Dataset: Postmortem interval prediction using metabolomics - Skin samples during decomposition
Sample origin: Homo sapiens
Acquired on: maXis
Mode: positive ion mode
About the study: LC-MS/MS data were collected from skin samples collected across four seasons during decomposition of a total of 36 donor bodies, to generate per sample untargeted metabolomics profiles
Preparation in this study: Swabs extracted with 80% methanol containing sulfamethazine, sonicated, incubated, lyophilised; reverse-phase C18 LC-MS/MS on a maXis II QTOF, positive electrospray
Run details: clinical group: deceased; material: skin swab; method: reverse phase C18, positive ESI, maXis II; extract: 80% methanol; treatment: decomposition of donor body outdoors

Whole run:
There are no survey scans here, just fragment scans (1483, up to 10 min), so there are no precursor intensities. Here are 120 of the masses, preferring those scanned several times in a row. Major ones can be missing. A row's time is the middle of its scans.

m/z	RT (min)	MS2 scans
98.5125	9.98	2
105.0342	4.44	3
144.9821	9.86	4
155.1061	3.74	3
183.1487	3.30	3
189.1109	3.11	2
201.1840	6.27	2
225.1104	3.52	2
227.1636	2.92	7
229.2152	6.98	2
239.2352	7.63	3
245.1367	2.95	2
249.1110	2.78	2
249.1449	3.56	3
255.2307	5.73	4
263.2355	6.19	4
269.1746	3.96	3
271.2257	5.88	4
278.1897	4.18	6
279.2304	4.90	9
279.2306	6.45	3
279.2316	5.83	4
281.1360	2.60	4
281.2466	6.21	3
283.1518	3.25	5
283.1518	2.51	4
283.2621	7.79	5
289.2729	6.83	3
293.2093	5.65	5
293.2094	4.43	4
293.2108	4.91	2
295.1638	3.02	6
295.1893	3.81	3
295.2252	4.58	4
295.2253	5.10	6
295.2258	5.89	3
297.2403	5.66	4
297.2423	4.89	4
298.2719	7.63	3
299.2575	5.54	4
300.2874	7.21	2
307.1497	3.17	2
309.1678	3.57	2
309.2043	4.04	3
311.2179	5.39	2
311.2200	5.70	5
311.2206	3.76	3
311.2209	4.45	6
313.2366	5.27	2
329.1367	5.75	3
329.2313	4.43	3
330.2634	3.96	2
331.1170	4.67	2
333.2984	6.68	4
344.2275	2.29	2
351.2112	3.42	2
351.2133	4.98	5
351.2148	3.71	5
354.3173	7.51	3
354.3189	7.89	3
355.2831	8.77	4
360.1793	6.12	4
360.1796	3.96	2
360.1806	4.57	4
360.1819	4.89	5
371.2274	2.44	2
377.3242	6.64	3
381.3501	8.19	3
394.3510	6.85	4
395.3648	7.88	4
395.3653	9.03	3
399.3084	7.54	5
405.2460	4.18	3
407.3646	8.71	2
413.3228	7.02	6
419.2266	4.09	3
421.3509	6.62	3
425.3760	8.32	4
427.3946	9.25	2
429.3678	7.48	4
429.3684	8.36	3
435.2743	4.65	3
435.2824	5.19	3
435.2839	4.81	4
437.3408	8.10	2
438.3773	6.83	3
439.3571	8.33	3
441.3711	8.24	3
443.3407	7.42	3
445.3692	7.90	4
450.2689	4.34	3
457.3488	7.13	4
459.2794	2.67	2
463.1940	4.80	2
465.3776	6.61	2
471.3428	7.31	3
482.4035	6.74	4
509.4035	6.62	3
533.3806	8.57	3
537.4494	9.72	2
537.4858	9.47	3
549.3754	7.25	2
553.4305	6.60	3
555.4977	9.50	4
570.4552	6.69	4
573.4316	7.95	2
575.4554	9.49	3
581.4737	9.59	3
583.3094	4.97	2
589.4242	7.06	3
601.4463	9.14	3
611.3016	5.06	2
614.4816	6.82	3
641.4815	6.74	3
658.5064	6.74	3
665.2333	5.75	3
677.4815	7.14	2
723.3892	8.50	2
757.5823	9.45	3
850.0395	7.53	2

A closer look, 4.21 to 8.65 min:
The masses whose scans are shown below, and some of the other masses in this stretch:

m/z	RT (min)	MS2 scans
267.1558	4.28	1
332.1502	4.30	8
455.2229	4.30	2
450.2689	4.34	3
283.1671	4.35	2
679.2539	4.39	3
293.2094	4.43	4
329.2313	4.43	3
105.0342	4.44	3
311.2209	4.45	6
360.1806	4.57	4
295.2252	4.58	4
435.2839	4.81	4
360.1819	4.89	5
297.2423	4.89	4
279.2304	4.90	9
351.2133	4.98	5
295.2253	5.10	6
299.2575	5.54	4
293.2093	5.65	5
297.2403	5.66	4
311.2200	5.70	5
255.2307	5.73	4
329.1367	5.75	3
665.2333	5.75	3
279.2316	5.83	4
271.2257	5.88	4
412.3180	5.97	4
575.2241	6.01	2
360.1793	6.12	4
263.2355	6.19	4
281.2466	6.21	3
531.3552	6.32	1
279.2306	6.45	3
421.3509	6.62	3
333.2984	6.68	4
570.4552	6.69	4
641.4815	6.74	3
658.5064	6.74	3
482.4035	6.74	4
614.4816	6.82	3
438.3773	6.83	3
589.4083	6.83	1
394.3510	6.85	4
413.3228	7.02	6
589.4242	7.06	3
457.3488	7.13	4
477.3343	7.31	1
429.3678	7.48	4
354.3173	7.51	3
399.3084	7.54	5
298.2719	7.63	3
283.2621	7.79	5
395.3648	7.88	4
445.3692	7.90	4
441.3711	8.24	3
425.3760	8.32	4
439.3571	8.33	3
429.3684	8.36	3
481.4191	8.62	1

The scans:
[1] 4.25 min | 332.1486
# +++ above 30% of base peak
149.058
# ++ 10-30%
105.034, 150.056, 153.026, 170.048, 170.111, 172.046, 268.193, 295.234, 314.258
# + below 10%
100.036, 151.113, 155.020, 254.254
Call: Tentative composition C18H22NO5+.
Annotated peaks: 151.113: C10H15O+ (C8H7NO4 lost); 150.056: C8H8NO2+ (C10H14O3 lost); 149.058: C9H9O2+ (C9H13NO3 lost); 105.034: C7H5O+
Ranked candidates for C18H18O5 [M+NH4]+: Diethylene glycol dibenzoate, O=C(OCCOCCOC(=O)c1ccccc1)c1ccccc1 (0.20); something else (0.80)

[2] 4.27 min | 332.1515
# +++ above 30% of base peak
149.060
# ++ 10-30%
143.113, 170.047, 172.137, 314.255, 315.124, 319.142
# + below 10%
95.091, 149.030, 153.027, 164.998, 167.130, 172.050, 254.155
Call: Tentative composition C18H22NO5+. This scan alone may not settle the call.
Annotated peaks: 315.124: C18H19O5+ (NH3 lost); 254.155: C17H20NO+ (CH2O4 lost); 149.060: C9H9O2+ (C9H13NO3 lost)
Ranked candidates for C18H18O5 [M+NH4]+: Diethylene glycol dibenzoate, O=C(OCCOCCOC(=O)c1ccccc1)c1ccccc1 (0.14); something else (0.86)

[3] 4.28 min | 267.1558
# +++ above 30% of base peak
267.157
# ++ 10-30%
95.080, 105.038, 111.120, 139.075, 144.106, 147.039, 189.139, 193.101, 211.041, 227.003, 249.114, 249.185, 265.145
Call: Tentative composition C15H23O4+. This scan alone may not settle the call.

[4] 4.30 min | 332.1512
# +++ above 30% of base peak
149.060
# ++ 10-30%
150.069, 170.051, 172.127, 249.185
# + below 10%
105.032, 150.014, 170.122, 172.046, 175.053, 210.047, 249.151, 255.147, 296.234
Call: Composition C18H22NO5+; not identified further. This scan alone may not settle the call.
Annotated peaks: 149.060: C9H9O2+ (C9H13NO3 lost)

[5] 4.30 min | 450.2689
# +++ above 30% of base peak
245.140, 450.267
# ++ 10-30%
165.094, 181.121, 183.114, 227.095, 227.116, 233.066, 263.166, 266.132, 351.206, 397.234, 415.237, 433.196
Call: Composition C21H40NO9+; not identified further. This scan alone may not settle the call.

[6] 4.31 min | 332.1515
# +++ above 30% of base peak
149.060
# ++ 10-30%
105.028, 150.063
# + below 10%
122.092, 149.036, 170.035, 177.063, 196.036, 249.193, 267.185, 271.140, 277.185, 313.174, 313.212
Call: Composition C18H22NO5+; not identified further. This scan alone may not settle the call.
Annotated peaks: 149.060: C9H9O2+ (C9H13NO3 lost)

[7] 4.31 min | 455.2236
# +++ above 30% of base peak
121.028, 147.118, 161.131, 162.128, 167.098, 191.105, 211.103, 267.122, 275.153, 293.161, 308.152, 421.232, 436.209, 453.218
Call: Tentative composition C21H36NaO9+. This ion alone may not settle the call.

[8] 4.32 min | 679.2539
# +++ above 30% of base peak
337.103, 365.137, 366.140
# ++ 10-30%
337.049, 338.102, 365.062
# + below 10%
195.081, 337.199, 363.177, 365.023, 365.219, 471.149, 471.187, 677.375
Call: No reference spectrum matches. Tentative formulas, best first: C28H43N2O17+ 0.08.

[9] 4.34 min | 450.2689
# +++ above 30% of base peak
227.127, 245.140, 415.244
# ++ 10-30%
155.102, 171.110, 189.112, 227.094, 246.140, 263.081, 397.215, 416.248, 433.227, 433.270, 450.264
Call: Tentative composition C21H40NO9+.
Annotated peaks: 245.140: C12H21O5+; 227.127: C12H19O4+; 189.112: C9H17O4+

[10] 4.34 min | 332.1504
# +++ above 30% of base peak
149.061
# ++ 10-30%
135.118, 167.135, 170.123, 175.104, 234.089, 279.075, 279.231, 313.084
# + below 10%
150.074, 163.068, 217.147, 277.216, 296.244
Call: Composition C18H22NO5+; not identified further. This scan alone may not settle the call.
Annotated peaks: 149.061: C9H9O2+ (C9H13NO3 lost); 135.118: C10H15+ (C8H7NO5 lost)

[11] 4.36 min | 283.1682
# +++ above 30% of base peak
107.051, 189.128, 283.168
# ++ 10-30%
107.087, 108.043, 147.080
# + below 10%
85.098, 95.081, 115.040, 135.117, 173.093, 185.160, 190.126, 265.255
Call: Tentative composition C19H23O2+.
Annotated peaks: 283.168: C19H23O2+ precursor; 189.128: C13H17O+ (C6H6O lost); 147.080: C10H11O+ (C9H12O lost); 135.117: C10H15+ (C9H8O2 lost); 107.087: C8H11+ (C11H12O2 lost); 107.051: C7H7O+ (C12H16O lost)
Ranked candidates for C19H22O2 [M+H]+: 4-[1-(4-hydroxyphenyl)-4-methylcyclohexyl]phenol, CC1CCC(c2ccc(O)cc2)(c2ccc(O)cc2)CC1 (0.14); 4-[1-(4-hydroxyphenyl)-3-methylcyclohexyl]phenol, CC1CCCC(c2ccc(O)cc2)(c2ccc(O)cc2)C1 (0.11); 4-[cyclohexyl-(4-hydroxyphenyl)methyl]phenol, Oc1ccc(C(c2ccc(O)cc2)C2CCCCC2)cc1 (0.07); something else (0.68)

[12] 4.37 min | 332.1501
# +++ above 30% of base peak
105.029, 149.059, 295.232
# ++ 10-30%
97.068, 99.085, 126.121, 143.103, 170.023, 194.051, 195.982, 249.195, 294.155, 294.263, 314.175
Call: Tentative composition C18H22NO5+. This scan alone may not settle the call. Much of the strong signal is not assigned to this ion.

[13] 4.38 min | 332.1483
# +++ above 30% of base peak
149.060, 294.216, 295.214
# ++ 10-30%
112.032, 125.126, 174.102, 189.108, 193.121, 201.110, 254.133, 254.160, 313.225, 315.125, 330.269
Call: Tentative composition C18H22NO5+. Much of the strong signal is not assigned to this ion.

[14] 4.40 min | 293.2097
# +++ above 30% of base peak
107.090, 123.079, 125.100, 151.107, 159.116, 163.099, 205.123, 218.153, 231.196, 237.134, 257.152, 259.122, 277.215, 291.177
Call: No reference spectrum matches. Tentative formulas, best first: C18H29O3+ 0.26.

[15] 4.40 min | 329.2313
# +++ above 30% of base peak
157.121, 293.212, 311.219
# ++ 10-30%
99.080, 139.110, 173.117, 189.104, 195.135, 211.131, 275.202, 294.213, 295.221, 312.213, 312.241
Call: C18H33O5+; most likely C18H32O5 as [M+H]+. No structure assigned.
Annotated peaks: 311.219: C18H31O4+ (H2O lost); 293.212: C18H29O3+ (2 H2O lost); 275.202: C18H27O2+ (3 H2O lost); 211.131: C12H19O3+ (C6H14O2 lost); 173.117: C9H17O3+ (C9H16O2 lost); 157.121: C9H17O2+ (C9H16O3 lost); 99.080: C6H11O+

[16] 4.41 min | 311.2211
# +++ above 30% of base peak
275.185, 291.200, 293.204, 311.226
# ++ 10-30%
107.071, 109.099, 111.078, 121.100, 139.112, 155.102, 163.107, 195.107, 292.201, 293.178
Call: Composition C18H31O4+; not identified further. This scan alone may not settle the call. Much of the strong signal is not assigned to this ion.

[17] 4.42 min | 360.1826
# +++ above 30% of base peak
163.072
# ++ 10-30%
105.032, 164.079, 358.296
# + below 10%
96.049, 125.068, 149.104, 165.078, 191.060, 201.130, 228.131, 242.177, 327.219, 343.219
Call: Composition C20H26NO5+; not identified further. This scan alone may not settle the call. Much of the strong signal is not assigned to this ion.

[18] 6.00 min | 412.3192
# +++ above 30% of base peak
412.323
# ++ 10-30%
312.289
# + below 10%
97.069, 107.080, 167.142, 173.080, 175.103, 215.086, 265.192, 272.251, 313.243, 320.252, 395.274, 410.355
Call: Tentative composition C27H42NO2+.

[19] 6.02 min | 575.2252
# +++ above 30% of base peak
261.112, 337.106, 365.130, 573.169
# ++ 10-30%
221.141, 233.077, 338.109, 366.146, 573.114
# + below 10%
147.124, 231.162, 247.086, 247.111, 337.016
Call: Tentative composition C31H36NaO9+. This scan alone may not settle the call.
Annotated peaks: 233.077: C11H14NaO4+; 231.162: C12H23O4+

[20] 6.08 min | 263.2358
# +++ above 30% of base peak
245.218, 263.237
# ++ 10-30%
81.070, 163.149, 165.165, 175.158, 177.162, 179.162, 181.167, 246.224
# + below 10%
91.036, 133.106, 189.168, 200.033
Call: Tentative composition C18H31O+.

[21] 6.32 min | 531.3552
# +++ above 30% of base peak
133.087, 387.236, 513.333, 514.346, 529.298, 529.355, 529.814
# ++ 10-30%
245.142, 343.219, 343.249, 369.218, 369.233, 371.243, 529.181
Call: Tentative composition C26H52NaO9+. This ion alone may not settle the call. Much of the strong signal is not assigned to this ion.

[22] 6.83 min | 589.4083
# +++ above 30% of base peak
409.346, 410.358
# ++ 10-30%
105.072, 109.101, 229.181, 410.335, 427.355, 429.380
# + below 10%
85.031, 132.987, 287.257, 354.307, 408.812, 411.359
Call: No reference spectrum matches. Formula: undetermined. Mass differences fit C6H10O5 to 427.355, C6H12O6 to 409.346.

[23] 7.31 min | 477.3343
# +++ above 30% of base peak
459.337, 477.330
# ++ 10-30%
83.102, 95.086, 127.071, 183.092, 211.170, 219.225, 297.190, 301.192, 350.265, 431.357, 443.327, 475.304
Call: Tentative composition C30H46NaO3+. This ion alone may not settle the call. Much of the strong signal is not assigned to this ion.

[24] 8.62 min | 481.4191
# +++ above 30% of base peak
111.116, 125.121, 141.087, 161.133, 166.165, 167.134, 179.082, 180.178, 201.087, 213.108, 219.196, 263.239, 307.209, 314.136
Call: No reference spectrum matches. Formula: undetermined. Small ions: 161.133 C12H17+, 111.116 C8H15+.

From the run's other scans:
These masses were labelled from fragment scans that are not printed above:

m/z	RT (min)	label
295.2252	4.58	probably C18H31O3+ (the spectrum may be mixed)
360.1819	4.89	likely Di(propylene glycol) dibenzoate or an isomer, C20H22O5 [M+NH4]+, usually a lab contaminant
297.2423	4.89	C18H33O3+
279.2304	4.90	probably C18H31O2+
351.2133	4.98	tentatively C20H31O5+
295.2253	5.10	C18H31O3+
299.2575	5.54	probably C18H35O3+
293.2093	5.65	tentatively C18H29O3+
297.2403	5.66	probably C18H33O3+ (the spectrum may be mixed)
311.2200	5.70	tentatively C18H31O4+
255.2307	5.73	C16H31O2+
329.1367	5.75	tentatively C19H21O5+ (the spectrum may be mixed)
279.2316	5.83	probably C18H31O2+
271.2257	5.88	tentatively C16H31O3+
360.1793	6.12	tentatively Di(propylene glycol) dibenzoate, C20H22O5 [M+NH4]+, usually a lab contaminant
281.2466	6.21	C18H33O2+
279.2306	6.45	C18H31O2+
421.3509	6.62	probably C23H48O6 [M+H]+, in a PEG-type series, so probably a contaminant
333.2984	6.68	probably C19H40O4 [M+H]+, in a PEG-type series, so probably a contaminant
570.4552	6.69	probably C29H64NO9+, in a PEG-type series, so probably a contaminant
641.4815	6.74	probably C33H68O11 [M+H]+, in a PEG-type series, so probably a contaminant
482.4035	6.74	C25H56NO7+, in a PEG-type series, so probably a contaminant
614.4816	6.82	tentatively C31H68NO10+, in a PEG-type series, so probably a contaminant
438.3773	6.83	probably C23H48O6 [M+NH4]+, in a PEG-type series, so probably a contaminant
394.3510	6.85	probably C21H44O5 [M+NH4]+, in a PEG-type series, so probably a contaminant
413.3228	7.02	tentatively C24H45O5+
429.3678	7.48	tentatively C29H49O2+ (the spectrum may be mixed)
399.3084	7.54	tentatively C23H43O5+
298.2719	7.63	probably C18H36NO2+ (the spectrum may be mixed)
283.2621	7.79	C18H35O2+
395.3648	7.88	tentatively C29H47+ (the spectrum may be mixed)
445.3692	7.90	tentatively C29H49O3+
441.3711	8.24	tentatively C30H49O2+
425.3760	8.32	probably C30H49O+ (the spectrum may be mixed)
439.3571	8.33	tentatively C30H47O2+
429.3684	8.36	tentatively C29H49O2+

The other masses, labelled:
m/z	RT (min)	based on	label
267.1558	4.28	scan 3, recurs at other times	tentatively C15H23O4+ (perhaps background, or a peak's tail)
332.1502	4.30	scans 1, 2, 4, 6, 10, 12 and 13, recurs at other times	tentatively C18H22NO5+ (perhaps background, or a peak's tail)
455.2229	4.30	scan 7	tentatively C21H36NaO9+
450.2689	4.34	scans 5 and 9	probably C21H40NO9+
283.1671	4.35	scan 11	tentatively C19H23O2+
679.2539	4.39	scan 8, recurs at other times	unknown (perhaps background, or a peak's tail)
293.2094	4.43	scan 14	unknown
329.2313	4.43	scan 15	probably C18H32O5 [M+H]+
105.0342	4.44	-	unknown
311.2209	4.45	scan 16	probably C18H31O4+ (the spectrum may be mixed)
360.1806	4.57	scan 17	probably C20H26NO5+ (the spectrum may be mixed)
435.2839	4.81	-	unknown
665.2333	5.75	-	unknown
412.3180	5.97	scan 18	tentatively C27H42NO2+
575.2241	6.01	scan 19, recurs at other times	tentatively C31H36NaO9+ (perhaps background, or a peak's tail)
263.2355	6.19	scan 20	tentatively C18H31O+
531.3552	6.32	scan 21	tentatively C26H52NaO9+ (the spectrum may be mixed)
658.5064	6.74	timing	probably [M+NH4]+ of the molecule that gives 641.4815 (C33H68O11), in a PEG-type series, so probably a contaminant
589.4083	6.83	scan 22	unknown
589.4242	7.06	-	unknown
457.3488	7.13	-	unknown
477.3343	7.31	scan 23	tentatively C30H46NaO3+ (the spectrum may be mixed)
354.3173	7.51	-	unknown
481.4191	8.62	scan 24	unknown

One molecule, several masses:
- At 6.74 min, 2 masses probably come from one molecule, C33H68O11, in a PEG-type series, so probably a contaminant: 641.4815 [M+H]+ and 658.5064 [M+NH4]+.